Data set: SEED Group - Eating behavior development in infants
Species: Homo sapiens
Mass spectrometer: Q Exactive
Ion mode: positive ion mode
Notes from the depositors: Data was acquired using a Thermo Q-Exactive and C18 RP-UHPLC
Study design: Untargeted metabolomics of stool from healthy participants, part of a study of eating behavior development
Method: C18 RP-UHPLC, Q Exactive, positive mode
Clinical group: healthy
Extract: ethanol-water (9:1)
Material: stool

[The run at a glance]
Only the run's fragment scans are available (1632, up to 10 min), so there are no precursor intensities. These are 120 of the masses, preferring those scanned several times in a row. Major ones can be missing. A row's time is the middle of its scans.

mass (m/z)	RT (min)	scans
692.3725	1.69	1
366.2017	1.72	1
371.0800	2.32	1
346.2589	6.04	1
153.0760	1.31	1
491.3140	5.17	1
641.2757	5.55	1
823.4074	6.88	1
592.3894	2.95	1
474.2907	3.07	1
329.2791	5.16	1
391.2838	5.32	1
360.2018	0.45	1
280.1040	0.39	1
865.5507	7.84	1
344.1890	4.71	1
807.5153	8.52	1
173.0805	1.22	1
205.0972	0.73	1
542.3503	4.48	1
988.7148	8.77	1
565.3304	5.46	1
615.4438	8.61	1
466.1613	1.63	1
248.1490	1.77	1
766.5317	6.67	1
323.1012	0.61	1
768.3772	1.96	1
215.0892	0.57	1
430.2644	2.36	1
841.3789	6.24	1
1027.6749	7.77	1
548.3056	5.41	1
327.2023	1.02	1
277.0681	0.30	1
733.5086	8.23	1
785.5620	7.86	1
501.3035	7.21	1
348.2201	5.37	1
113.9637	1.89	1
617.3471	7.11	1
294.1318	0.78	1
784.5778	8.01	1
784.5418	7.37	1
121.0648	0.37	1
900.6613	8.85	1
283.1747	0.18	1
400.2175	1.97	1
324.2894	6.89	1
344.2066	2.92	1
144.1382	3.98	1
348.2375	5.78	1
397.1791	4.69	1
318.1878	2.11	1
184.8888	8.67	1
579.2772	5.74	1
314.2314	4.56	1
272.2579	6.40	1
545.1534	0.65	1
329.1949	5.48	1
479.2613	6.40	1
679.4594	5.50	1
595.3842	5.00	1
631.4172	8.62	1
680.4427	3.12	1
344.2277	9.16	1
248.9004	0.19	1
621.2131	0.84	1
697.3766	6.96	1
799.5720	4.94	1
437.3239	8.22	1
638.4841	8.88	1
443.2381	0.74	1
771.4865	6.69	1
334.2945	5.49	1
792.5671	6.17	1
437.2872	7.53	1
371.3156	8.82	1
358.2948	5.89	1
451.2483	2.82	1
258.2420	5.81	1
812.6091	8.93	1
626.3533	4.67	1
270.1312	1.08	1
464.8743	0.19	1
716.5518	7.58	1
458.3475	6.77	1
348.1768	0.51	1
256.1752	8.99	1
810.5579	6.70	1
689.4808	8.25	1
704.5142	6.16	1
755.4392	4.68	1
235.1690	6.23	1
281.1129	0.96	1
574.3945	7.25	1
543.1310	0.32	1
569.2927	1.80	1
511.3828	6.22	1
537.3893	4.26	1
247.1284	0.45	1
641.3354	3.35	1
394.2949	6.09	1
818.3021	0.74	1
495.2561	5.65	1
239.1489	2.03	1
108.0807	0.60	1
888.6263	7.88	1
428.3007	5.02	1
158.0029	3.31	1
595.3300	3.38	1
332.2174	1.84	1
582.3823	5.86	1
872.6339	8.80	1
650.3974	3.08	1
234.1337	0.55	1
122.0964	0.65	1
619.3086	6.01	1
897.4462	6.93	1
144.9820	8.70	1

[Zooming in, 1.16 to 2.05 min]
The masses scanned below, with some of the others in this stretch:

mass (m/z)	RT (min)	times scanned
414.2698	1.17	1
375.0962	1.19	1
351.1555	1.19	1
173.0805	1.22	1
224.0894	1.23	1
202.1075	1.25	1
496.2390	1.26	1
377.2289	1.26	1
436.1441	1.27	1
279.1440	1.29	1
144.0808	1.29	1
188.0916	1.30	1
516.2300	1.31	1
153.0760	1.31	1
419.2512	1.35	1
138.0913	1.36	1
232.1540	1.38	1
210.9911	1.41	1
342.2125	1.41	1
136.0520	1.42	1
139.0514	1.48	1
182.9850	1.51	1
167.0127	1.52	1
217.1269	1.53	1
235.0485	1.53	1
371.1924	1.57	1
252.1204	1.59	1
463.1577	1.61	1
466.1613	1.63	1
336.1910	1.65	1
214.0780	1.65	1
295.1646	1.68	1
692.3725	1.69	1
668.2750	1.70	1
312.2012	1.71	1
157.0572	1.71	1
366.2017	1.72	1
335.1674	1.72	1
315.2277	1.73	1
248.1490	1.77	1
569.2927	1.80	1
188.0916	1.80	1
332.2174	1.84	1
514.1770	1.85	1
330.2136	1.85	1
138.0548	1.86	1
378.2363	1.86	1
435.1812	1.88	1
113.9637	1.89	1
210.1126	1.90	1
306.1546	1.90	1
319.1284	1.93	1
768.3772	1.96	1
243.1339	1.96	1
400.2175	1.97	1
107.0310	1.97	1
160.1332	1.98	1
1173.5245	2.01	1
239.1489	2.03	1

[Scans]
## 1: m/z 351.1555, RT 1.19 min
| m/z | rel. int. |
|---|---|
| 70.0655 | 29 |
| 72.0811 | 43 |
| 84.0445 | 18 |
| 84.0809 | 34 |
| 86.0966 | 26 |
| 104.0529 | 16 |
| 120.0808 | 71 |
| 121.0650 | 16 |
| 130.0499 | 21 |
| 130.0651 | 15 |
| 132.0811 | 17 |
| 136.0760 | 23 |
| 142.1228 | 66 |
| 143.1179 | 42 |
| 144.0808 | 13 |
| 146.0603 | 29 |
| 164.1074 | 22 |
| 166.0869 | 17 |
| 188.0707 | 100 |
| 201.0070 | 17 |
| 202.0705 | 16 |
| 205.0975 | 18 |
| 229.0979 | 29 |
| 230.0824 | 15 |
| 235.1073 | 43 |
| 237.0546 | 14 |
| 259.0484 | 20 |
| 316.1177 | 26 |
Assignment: Reads as metal adduct ion.

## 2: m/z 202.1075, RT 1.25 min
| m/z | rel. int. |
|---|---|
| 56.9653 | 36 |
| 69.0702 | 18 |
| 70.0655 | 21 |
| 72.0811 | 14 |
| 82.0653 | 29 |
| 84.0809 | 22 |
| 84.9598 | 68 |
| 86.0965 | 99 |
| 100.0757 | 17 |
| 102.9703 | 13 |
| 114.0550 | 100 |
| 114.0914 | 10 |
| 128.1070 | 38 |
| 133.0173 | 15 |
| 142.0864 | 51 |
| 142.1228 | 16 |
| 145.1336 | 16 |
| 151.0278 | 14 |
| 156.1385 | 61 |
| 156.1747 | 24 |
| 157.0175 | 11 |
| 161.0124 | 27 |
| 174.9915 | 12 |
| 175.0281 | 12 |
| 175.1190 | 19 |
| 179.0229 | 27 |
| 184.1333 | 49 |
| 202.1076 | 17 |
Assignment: Best ion formula, uncertain: C9H16NO4+.
Assigned peaks: 69.0702 C5H9+ loss of C4H7NO4 | 70.0655 C4H8N+ loss of C5H8O4 | 72.0811 C4H10N+ loss of C5H6O4 | 82.0653 C5H8N+ loss of C4H8O4 | 84.0809 C5H10N+ loss of C4H6O4 | 86.0965 C5H12N+ loss of C4H4O4 | 100.0757 C5H10NO+ loss of C4H6O3 | 114.0550 C5H8NO2+ loss of C4H8O2 | 114.0914 C6H12NO+ loss of C3H4O3 | 128.1070 C7H14NO+ loss of C2H2O3 | 142.0864 C7H12NO2+ loss of C2H4O2 | 202.1076 C9H16NO4+ precursor

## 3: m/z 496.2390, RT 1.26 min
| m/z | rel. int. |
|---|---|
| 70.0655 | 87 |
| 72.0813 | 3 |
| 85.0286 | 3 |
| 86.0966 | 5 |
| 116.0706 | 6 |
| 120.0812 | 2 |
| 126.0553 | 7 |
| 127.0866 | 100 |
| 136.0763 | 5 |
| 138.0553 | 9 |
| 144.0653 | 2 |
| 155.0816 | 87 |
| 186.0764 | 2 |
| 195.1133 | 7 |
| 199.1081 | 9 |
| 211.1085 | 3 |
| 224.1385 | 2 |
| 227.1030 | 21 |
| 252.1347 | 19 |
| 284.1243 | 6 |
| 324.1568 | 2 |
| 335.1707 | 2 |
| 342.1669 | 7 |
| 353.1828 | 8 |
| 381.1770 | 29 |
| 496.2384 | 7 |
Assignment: Likely formula C22H33N5O8 ([M+H]+, ion C22H34N5O8+).
Possible structures for C22H33N5O8 [M+H]+ (probability): NCC(=O)N1CCCC1C(=O)N1CCCC1C(=O)NC(CCC(=O)O)C(=O)N1CCCC1C(=O)O (in silico), p=20% | none of these, p=80%
Assigned peaks: 70.0655 C4H8N+ | 86.0966 C5H12N+ | 116.0706 C5H10NO2+ | 126.0553 C6H8NO2+ | 127.0866 C6H11N2O+ | 136.0763 C8H10NO+ | 138.0553 C7H8NO2+ | 155.0816 C7H11N2O2+ | 195.1133 C10H15N2O2+ | 199.1081 C9H15N2O3+ | 227.1030 C10H15N2O4+ | 252.1347 C12H18N3O3+ | 284.1243 C12H18N3O5+ | 342.1669 C15H24N3O6+ loss of C7H10N2O2 | 353.1828 C16H25N4O5+ loss of C6H9NO3 | 381.1770 C17H25N4O6+ loss of C5H9NO2 | 496.2384 C22H34N5O8+ precursor

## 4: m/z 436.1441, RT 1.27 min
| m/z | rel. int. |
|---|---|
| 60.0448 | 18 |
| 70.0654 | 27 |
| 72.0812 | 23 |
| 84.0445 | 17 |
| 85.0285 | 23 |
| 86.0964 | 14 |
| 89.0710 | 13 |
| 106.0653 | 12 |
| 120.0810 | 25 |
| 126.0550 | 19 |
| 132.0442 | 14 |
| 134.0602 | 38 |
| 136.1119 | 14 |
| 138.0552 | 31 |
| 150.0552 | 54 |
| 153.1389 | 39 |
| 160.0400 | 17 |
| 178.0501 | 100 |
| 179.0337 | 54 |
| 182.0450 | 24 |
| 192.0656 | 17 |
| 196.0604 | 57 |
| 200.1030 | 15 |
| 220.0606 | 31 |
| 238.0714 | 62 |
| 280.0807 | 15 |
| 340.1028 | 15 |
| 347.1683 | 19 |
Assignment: Composition C17H26NO12+; not identified further.
Assigned peaks: 60.0448 C2H6NO+ | 70.0654 C4H8N+ | 72.0812 C4H10N+ | 84.0445 C4H6NO+ | 85.0285 C4H5O2+ | 86.0964 C5H12N+ | 106.0653 C7H8N+ | 120.0810 C8H10N+ | 126.0550 C6H8NO2+ | 132.0442 C8H6NO+ | 134.0602 C8H8NO+ | 136.1119 C9H14N+ | 138.0552 C7H8NO2+ | 150.0552 C8H8NO2+ | 160.0400 C9H6NO2+ | 178.0501 C9H8NO3+ | 179.0337 C9H7O4+ | 182.0450 C8H8NO4+ | 192.0656 C10H10NO3+ | 196.0604 C9H10NO4+ | 220.0606 C11H10NO4+ | 238.0714 C11H12NO5+ loss of C6H14O7 | 340.1028 C15H18NO8+

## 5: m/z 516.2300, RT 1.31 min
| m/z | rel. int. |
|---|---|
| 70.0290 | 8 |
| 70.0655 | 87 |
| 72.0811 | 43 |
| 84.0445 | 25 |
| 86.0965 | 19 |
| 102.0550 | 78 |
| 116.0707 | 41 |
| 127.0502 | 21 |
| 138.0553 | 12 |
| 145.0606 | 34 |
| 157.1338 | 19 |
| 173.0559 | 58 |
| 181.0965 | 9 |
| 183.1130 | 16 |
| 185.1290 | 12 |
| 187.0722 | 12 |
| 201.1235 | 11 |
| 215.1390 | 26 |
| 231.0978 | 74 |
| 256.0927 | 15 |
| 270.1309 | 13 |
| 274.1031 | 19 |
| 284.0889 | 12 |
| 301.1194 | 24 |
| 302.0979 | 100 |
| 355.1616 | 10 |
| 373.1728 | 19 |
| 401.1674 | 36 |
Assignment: Likely formula C21H33N5O10 ([M+H]+, ion C21H34N5O10+).
Possible structures for C21H33N5O10 [M+H]+ (probability): CC(C)C(NC(=O)C(CCC(=O)O)NC(=O)CNC(=O)C(N)CC(=O)O)C(=O)N1CCCC1C(=O)O (in silico), p=19% | none of these, p=81%
Assigned peaks: 70.0290 C3H4NO+ | 70.0655 C4H8N+ | 72.0811 C4H10N+ | 84.0445 C4H6NO+ | 86.0965 C5H12N+ | 102.0550 C4H8NO2+ | 116.0707 C5H10NO2+ | 127.0502 C5H7N2O2+ | 138.0553 C7H8NO2+ | 145.0606 C5H9N2O3+ | 157.1338 C8H17N2O+ | 173.0559 C6H9N2O4+ | 181.0965 C9H13N2O2+ | 183.1130 C9H15N2O2+ | 185.1290 C9H17N2O2+ | 187.0722 C7H11N2O4+ | 201.1235 C9H17N2O3+ | 215.1390 C10H19N2O3+ | 231.0978 C9H15N2O5+ | 256.0927 C10H14N3O5+ | 274.1031 C10H16N3O6+ | 302.0979 C11H16N3O7+ | 373.1728 C15H25N4O7+ loss of C6H9NO3 | 401.1674 C16H25N4O8+ loss of C5H9NO2

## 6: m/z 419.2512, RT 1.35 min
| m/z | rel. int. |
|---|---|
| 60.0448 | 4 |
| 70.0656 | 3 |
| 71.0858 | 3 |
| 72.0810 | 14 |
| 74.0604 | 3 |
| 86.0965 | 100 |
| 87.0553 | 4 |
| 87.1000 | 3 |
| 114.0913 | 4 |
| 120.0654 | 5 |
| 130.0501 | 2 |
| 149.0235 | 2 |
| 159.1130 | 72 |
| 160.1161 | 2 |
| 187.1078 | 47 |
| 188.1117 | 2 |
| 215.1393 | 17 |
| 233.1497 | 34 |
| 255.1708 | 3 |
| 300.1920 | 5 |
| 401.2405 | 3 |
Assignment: Likely formula C18H34N4O7 ([M+H]+, ion C18H35N4O7+).
Assigned peaks: 72.0810 C4H10N+ | 86.0965 C5H12N+ | 120.0654 C4H10NO3+ | 159.1130 C7H15N2O2+ | 187.1078 C8H15N2O3+ | 215.1393 C10H19N2O3+ | 233.1497 C10H21N2O4+ loss of C8H14N2O3 | 300.1920 C14H26N3O4+ loss of C4H9NO3

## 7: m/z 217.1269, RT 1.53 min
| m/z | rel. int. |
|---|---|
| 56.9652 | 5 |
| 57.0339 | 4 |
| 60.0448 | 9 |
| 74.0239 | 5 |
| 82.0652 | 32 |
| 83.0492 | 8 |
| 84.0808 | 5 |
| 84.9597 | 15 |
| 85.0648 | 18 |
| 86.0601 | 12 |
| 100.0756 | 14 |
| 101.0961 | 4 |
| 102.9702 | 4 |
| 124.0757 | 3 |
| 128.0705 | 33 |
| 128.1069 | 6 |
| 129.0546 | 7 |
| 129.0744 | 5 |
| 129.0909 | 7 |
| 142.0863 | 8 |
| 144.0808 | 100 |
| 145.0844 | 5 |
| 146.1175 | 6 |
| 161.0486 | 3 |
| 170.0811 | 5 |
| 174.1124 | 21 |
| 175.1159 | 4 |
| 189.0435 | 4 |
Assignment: Likely formula C10H17NO4 ([M+H]+, ion C10H18NO4+). The selected precursor is its M+1 isotope peak.

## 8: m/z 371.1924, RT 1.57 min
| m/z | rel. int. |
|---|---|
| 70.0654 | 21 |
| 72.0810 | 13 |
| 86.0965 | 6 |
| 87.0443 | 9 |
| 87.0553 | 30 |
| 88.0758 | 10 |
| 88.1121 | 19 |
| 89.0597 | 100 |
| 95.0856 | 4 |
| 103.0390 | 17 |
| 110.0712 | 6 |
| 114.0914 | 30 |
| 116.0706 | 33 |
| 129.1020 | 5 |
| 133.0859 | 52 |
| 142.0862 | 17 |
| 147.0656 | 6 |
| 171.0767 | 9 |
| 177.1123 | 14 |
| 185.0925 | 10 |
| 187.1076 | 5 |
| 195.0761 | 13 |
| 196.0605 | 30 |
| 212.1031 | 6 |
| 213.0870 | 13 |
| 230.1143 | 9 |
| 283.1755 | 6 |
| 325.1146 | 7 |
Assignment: Likely formula C16H26N4O6 ([M+H]+, ion C16H27N4O6+).
Possible structures for C16H26N4O6 [M+H]+ (probability): CC(=O)NC(C(=O)NC(CC(N)=O)C(=O)N1CCCC1C(=O)O)C(C)C (in silico), p=12% | none of these, p=88%
Assigned peaks: 70.0654 C4H8N+ | 72.0810 C4H10N+ | 86.0965 C5H12N+ | 87.0443 C4H7O2+ | 87.0553 C3H7N2O+ | 88.0758 C4H10NO+ | 88.1121 C5H14N+ | 89.0597 C4H9O2+ | 95.0856 C7H11+ | 103.0390 C4H7O3+ | 110.0712 C5H8N3+ | 114.0914 C6H12NO+ | 116.0706 C5H10NO2+ | 129.1020 C6H13N2O+ | 142.0862 C7H12NO2+ | 171.0767 C7H11N2O3+ | 177.1123 C8H17O4+ loss of C8H10N4O2 | 185.0925 C8H13N2O3+ loss of C8H14N2O3 | 187.1076 C8H15N2O3+ loss of C8H12N2O3 | 195.0761 C9H11N2O3+ loss of C7H16N2O3 | 196.0605 C9H10NO4+ loss of C7H17N3O2 | 212.1031 C9H14N3O3+ loss of C7H13NO3 | 213.0870 C9H13N2O4+ loss of C7H14N2O2 | 230.1143 C9H16N3O4+ loss of C7H11NO2 | 283.1755 C13H23N4O3+ loss of C3H4O3

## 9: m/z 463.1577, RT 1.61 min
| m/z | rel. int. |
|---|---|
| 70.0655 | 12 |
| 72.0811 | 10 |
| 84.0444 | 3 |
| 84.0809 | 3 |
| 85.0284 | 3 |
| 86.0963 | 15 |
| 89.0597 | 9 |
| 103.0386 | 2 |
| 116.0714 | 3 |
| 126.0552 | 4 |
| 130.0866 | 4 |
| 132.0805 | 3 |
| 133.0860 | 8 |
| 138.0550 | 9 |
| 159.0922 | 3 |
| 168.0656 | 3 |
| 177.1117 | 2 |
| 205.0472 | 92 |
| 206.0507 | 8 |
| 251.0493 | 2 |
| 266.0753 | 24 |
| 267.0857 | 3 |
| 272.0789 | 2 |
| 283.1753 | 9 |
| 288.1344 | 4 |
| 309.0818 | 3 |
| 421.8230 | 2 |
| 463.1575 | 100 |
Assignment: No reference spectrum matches. No formula scored well. Fragments with one fitting formula: 138.0550 C7H8NO2+, 89.0597 C4H9O2+, 86.0963 C5H12N+, 72.0811 C4H10N+, 70.0655 C4H8N+. Commonly read as 86.0963 (leucine or isoleucine immonium), though other structures fit.

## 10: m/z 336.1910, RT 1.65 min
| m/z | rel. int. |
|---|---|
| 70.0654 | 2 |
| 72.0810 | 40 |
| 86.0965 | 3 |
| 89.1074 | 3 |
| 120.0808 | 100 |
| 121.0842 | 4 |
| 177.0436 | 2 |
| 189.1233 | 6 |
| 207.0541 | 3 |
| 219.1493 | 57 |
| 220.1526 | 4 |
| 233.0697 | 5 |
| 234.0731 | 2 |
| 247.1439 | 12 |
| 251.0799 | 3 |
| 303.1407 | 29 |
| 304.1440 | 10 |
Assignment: Likely formula C17H25N3O4 ([M+H]+, ion C17H26N3O4+).
Possible structures for C17H25N3O4 [M+H]+ (probability): Phe-Val-Ala, CC(NC(=O)C(NC(=O)C(N)Cc1ccccc1)C(C)C)C(=O)O, p=45% | Phe-Ala-Val, CC(NC(=O)C(N)Cc1ccccc1)C(=O)NC(C(=O)O)C(C)C, p=8% | none of these, p=47%
Assigned peaks: 72.0810 C4H10N+ | 120.0808 C8H10N+ | 189.1233 C8H17N2O3+ loss of C9H9NO | 219.1493 C13H19N2O+ loss of C4H7NO3 | 247.1439 C14H19N2O2+ loss of C3H7NO2

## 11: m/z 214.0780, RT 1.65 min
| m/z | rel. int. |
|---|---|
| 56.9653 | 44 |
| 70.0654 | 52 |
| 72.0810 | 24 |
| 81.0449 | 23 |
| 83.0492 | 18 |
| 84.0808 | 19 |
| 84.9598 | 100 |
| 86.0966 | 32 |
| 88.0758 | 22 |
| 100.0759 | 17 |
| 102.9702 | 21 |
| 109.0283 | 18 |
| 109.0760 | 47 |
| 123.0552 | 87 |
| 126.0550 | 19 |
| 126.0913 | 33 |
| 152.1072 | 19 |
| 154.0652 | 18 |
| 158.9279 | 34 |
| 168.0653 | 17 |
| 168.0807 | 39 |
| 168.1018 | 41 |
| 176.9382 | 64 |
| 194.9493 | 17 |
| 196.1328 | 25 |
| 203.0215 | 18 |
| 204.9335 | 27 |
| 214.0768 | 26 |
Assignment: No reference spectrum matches. No formula scored well. Fragments with one fitting formula: 152.1072 C9H14NO+, 88.0758 C4H10NO+.

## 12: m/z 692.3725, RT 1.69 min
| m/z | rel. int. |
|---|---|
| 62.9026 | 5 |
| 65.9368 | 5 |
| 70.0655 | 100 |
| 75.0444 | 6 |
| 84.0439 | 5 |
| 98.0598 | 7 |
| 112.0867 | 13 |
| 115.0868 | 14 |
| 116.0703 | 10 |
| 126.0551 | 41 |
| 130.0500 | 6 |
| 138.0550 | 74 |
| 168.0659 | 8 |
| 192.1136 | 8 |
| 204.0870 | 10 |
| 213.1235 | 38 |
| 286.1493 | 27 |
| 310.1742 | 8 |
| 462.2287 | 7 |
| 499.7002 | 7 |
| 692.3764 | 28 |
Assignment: Likely formula C31H49N9O9 ([M+H]+, ion C31H50N9O9+).
Assigned peaks: 70.0655 C4H8N+ | 75.0444 C3H7O2+ | 84.0439 C4H6NO+ | 98.0598 C5H8NO+ | 112.0867 C5H10N3+ | 115.0868 C5H11N2O+ | 116.0703 C5H10NO2+ | 126.0551 C6H8NO2+ | 130.0500 C5H8NO3+ | 138.0550 C7H8NO2+ | 168.0659 C8H10NO3+ | 192.1136 C10H14N3O+ | 204.0870 C8H14NO5+ | 213.1235 C10H17N2O3+ | 286.1493 C10H24NO8+ | 310.1742 C11H20N9O2+ | 692.3764 C31H50N9O9+ precursor

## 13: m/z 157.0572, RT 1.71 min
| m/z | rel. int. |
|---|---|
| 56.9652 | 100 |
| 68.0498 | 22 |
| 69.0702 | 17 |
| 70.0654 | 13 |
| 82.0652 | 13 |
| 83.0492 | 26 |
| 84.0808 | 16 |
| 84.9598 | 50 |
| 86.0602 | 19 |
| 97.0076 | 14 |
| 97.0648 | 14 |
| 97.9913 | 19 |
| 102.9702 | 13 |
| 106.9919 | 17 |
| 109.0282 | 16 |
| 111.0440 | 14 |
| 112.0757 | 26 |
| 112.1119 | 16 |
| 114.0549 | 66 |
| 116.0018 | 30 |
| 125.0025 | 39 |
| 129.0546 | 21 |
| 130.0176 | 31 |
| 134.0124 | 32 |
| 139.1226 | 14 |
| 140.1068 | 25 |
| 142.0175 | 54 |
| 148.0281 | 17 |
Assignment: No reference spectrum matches. No formula scored well. Fragments with one fitting formula: 112.0757 C6H10NO+, 97.0648 C6H9O+, 86.0602 C4H8NO+, 84.0808 C5H10N+, 83.0492 C5H7O+, 82.0652 C5H8N+. Commonly read as 84.0808 (lysine or pipecolate immonium), though other structures fit.

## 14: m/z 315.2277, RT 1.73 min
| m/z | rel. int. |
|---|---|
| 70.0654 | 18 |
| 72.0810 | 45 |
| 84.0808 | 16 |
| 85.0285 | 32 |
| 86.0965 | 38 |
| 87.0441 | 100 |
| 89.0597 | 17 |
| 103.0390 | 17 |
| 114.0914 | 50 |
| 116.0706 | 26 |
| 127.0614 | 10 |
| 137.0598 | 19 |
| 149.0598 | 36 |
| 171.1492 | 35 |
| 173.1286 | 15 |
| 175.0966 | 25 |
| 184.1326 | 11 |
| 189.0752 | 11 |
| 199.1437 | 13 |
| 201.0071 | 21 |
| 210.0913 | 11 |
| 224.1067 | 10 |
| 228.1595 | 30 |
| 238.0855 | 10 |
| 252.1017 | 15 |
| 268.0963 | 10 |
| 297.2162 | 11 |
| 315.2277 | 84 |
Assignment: Best ion formula, uncertain: C16H31N2O4+.
Assigned peaks: 70.0654 C4H8N+ | 72.0810 C4H10N+ | 84.0808 C5H10N+ | 85.0285 C4H5O2+ | 86.0965 C5H12N+ | 87.0441 C4H7O2+ | 103.0390 C4H7O3+ | 114.0914 C6H12NO+ | 116.0706 C5H10NO2+ loss of C11H21NO2 | 137.0598 C8H9O2+ | 149.0598 C9H9O2+ | 171.1492 C9H19N2O+ loss of C7H12O3 | 173.1286 C8H17N2O2+ loss of C8H14O2 | 175.0966 C8H15O4+ loss of C8H16N2 | 184.1326 C10H18NO2+ loss of C6H13NO2 | 199.1437 C10H19N2O2+ loss of C6H12O2 | 228.1595 C12H22NO3+ loss of C4H9NO | 297.2162 C16H29N2O3+ loss of H2O | 315.2277 C16H31N2O4+ precursor

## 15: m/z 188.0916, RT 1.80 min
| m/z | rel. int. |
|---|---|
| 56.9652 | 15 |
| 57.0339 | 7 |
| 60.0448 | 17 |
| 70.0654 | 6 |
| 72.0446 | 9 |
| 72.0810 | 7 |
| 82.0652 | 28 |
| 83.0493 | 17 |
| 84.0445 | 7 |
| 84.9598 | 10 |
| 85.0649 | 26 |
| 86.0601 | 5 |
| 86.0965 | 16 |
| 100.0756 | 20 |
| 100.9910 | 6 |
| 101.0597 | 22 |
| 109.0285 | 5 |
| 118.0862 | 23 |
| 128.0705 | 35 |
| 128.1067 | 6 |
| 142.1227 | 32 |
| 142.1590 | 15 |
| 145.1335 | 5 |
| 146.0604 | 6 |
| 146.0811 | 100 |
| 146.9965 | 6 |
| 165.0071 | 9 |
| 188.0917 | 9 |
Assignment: Composition C8H14NO4+; not identified further.
Assigned peaks: 57.0339 C3H5O+ loss of C5H9NO3 | 60.0448 C2H6NO+ loss of C6H8O3 | 70.0654 C4H8N+ loss of C4H6O4 | 72.0446 C3H6NO+ loss of C5H8O3 | 72.0810 C4H10N+ loss of C4H4O4 | 82.0652 C5H8N+ loss of C3H6O4 | 83.0493 C5H7O+ loss of C3H7NO3 | 84.0445 C4H6NO+ loss of C4H8O3 | 85.0649 C5H9O+ loss of C3H5NO3 | 86.0601 C4H8NO+ loss of C4H6O3 | 86.0965 C5H12N+ loss of C3H2O4 | 100.0756 C5H10NO+ loss of C3H4O3 | 101.0597 C5H9O2+ loss of C3H5NO2 | 109.0285 C6H5O2+ | 118.0862 C5H12NO2+ loss of C3H2O2 | 128.0705 C6H10NO2+ loss of C2H4O2 | 146.0811 C6H12NO3+ loss of C2H2O | 188.0917 C8H14NO4+ precursor

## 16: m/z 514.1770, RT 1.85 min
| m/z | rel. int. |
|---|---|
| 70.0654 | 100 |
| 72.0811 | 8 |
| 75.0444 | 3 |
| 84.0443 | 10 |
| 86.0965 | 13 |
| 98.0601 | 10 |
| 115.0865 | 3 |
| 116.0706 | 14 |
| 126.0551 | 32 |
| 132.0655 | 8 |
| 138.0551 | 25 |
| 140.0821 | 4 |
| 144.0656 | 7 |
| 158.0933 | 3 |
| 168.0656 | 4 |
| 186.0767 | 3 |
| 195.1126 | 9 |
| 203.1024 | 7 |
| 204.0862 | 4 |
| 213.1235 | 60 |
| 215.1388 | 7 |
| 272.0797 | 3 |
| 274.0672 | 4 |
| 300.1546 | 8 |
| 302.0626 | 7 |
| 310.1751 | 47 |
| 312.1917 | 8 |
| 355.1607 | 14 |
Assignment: Best ion formula, uncertain: C21H32N5O6S2+.
Possible structures for C21H31N5O6S2 [M+H]+ (probability): NC1CSSCC(C(=O)N2CCCC2C(=O)N2CCCC2C(=O)N2CCCC2C(=O)O)NC1=O (in silico), p=15% | none of these, p=85%
Assigned peaks: 70.0654 C4H8N+ | 72.0811 C4H10N+ | 84.0443 C4H6NO+ | 86.0965 C5H12N+ | 98.0601 C5H8NO+ | 116.0706 C5H10NO2+ | 126.0551 C6H8NO2+ | 132.0655 C5H10NO3+ | 138.0551 C7H8NO2+ | 144.0656 C6H10NO3+ | 195.1126 C10H15N2O2+ | 203.1024 C8H15N2O4+ | 213.1235 C10H17N2O3+ | 215.1388 C10H19N2O3+ | 300.1546 C13H22N3O5+ | 310.1751 C15H24N3O4+ | 312.1917 C15H26N3O4+

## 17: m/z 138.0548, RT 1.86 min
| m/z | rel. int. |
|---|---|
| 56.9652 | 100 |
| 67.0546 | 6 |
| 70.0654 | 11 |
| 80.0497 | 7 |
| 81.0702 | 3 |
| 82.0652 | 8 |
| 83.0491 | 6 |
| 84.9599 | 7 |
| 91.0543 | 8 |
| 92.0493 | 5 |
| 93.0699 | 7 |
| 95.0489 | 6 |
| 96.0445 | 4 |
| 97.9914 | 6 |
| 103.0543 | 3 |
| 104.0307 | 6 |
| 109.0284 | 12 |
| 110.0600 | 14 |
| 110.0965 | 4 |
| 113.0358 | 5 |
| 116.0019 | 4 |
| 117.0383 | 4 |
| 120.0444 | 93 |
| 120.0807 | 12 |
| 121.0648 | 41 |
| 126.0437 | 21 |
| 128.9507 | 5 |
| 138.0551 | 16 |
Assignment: Composition C7H8NO2+; not identified further.

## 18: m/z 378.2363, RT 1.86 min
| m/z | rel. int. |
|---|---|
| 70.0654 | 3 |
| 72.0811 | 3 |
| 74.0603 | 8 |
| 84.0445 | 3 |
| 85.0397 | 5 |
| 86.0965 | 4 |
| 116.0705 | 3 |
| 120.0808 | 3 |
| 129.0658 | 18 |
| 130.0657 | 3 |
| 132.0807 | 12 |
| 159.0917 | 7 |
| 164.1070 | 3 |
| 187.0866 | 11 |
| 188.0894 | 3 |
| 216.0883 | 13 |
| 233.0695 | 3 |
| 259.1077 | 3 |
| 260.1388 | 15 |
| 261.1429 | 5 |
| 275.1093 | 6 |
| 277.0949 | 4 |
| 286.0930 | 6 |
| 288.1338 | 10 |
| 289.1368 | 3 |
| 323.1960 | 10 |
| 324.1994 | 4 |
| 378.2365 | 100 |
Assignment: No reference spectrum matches. No formula scored well. Fragments with one fitting formula: 164.1070 C10H14NO+, 159.0917 C10H11N2+, 132.0807 C9H10N+, 130.0657 C9H8N+, 129.0658 C5H9N2O2+, 120.0808 C8H10N+, 116.0705 C5H10NO2+, 86.0965 C5H12N+, 85.0397 C3H5N2O+, 84.0445 C4H6NO+, 74.0603 C3H8NO+, 72.0811 C4H10N+, 70.0654 C4H8N+. Commonly read as 159.0917 (tryptophan immonium), 130.0657 (indole methylene), 120.0808 (phenylalanine immonium), though other structures fit.

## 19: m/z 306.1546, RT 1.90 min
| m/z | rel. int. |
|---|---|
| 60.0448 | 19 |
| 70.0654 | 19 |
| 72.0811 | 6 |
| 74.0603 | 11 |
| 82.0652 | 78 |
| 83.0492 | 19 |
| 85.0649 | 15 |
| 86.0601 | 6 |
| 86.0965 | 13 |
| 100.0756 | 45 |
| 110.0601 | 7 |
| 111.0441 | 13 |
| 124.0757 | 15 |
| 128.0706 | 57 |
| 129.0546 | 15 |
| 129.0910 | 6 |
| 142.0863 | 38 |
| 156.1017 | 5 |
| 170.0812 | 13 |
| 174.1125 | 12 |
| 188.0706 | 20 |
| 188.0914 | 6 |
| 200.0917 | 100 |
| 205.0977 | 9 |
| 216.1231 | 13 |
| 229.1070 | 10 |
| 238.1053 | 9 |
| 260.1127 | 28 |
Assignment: Composition C13H24NO7+; not identified further.
Assigned peaks: 60.0448 C2H6NO+ | 70.0654 C4H8N+ | 72.0811 C4H10N+ | 74.0603 C3H8NO+ | 82.0652 C5H8N+ | 83.0492 C5H7O+ | 85.0649 C5H9O+ | 86.0601 C4H8NO+ | 86.0965 C5H12N+ | 100.0756 C5H10NO+ | 110.0601 C6H8NO+ loss of C7H16O6 | 111.0441 C6H7O2+ loss of C7H17NO5 | 124.0757 C7H10NO+ loss of C6H14O6 | 128.0706 C6H10NO2+ loss of C7H14O5 | 129.0546 C6H9O3+ loss of C7H15NO4 | 129.0910 C7H13O2+ loss of C6H11NO5 | 142.0863 C7H12NO2+ loss of C6H12O5 | 156.1017 C8H14NO2+ loss of C5H10O5 | 170.0812 C8H12NO3+ loss of C5H12O4 | 174.1125 C8H16NO3+ loss of C5H8O4 | 188.0706 C11H10NO2+ | 188.0914 C8H14NO4+ loss of C5H10O3 | 200.0917 C9H14NO4+ loss of C4H10O3 | 216.1231 C10H18NO4+ loss of C3H6O3 | 229.1070 C11H17O5+ loss of C2H7NO2 | 260.1127 C11H18NO6+ loss of C2H6O

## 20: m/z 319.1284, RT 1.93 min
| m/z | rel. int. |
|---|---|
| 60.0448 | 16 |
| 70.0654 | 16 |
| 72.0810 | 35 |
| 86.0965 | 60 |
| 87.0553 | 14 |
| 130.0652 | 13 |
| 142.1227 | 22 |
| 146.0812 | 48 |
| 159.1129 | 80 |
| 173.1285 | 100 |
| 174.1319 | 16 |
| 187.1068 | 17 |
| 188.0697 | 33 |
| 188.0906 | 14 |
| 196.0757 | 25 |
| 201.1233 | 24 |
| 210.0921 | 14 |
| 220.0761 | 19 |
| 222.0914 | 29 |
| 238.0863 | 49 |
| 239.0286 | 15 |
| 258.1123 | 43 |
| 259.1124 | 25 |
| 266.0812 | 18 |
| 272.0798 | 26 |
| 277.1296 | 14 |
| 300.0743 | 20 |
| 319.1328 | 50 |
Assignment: Best ion formula, uncertain: C16H19N2O5+. This spectrum alone may not be enough to confirm it.
Assigned peaks: 60.0448 C2H6NO+ | 70.0654 C4H8N+ | 72.0810 C4H10N+ | 86.0965 C5H12N+ | 87.0553 C3H7N2O+ | 130.0652 C9H8N+ loss of C7H11NO5 | 146.0812 C6H12NO3+ loss of C10H7NO2 | 187.1068 C8H15N2O3+ loss of C8H4O2 | 188.0697 C11H10NO2+ loss of C5H9NO3 | 196.0757 C13H10NO+ loss of C3H9NO4 | 210.0921 C14H12NO+ loss of C2H7NO4 | 220.0761 C15H10NO+ | 222.0914 C15H12NO+ | 238.0863 C15H12NO2+ | 258.1123 C15H16NO3+ loss of CH3NO2 | 266.0812 C16H12NO3+ loss of 2 H2O + NH3 | 272.0798 C14H12N2O4+• | 277.1296 C15H19NO4+•

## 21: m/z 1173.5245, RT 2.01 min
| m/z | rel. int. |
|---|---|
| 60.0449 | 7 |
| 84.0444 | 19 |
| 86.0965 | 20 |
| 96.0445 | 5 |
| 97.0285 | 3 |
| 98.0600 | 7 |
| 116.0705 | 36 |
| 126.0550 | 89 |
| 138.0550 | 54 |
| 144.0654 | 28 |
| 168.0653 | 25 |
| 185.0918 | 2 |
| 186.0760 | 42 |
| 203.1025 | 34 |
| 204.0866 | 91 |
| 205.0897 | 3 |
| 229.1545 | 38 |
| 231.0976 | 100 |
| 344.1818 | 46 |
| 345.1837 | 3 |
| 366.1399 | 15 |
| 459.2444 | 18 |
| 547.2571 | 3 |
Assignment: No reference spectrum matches. No formula scored well. Fragments with one fitting formula: 144.0654 C6H10NO3+, 138.0550 C7H8NO2+, 126.0550 C6H8NO2+, 116.0705 C5H10NO2+, 98.0600 C5H8NO+, 96.0445 C5H6NO+, 86.0965 C5H12N+, 84.0444 C4H6NO+, 60.0449 C2H6NO+. Commonly read as 86.0965 (leucine or isoleucine immonium), 84.0444 (glutamate or glutamine fragment), though other structures fit.

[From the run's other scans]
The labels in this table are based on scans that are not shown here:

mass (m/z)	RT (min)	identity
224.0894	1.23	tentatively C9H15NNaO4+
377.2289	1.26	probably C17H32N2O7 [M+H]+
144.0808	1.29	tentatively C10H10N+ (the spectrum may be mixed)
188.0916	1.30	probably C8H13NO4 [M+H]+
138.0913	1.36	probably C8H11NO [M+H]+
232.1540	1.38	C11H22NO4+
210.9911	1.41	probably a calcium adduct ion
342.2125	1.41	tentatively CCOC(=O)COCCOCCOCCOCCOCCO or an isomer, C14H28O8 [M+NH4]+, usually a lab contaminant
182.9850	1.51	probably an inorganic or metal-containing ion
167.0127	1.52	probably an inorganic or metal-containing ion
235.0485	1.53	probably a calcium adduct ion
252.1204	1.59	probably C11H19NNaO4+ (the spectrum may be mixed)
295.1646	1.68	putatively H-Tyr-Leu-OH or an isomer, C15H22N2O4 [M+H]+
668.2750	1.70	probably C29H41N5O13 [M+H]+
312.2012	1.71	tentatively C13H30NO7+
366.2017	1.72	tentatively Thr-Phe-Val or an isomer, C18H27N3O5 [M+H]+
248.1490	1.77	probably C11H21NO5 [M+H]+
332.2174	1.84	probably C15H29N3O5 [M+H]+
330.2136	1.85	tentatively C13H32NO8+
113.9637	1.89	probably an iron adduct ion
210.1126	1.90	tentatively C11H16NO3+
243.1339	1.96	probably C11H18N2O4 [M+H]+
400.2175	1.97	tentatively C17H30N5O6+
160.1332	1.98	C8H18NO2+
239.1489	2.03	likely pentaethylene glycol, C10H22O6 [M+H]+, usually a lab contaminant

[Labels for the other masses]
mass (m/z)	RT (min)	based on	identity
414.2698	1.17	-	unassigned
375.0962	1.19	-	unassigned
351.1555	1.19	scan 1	probably a metal adduct ion
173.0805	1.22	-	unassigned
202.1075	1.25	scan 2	tentatively C9H16NO4+
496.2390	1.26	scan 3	probably C22H33N5O8 [M+H]+
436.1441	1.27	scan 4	C17H26NO12+
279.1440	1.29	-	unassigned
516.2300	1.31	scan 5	probably C21H33N5O10 [M+H]+
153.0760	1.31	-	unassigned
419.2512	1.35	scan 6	probably C18H34N4O7 [M+H]+
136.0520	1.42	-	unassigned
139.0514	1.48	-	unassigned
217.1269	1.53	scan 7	perhaps an isotope peak of C10H18NO4+
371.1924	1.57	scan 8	probably C16H26N4O6 [M+H]+
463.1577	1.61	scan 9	unassigned
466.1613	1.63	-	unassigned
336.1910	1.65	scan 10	probably C17H25N3O4 [M+H]+
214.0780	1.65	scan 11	unassigned
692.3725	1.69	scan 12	probably C31H49N9O9 [M+H]+
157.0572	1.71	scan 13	unassigned
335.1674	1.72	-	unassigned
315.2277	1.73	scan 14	tentatively C16H31N2O4+
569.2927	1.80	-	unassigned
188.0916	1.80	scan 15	C8H14NO4+
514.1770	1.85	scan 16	tentatively C21H32N5O6S2+
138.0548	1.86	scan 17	probably C7H8NO2+
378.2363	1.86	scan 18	unassigned
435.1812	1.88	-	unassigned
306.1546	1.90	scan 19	C13H24NO7+
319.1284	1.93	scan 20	tentatively C16H19N2O5+
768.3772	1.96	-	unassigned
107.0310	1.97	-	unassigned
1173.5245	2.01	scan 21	unassigned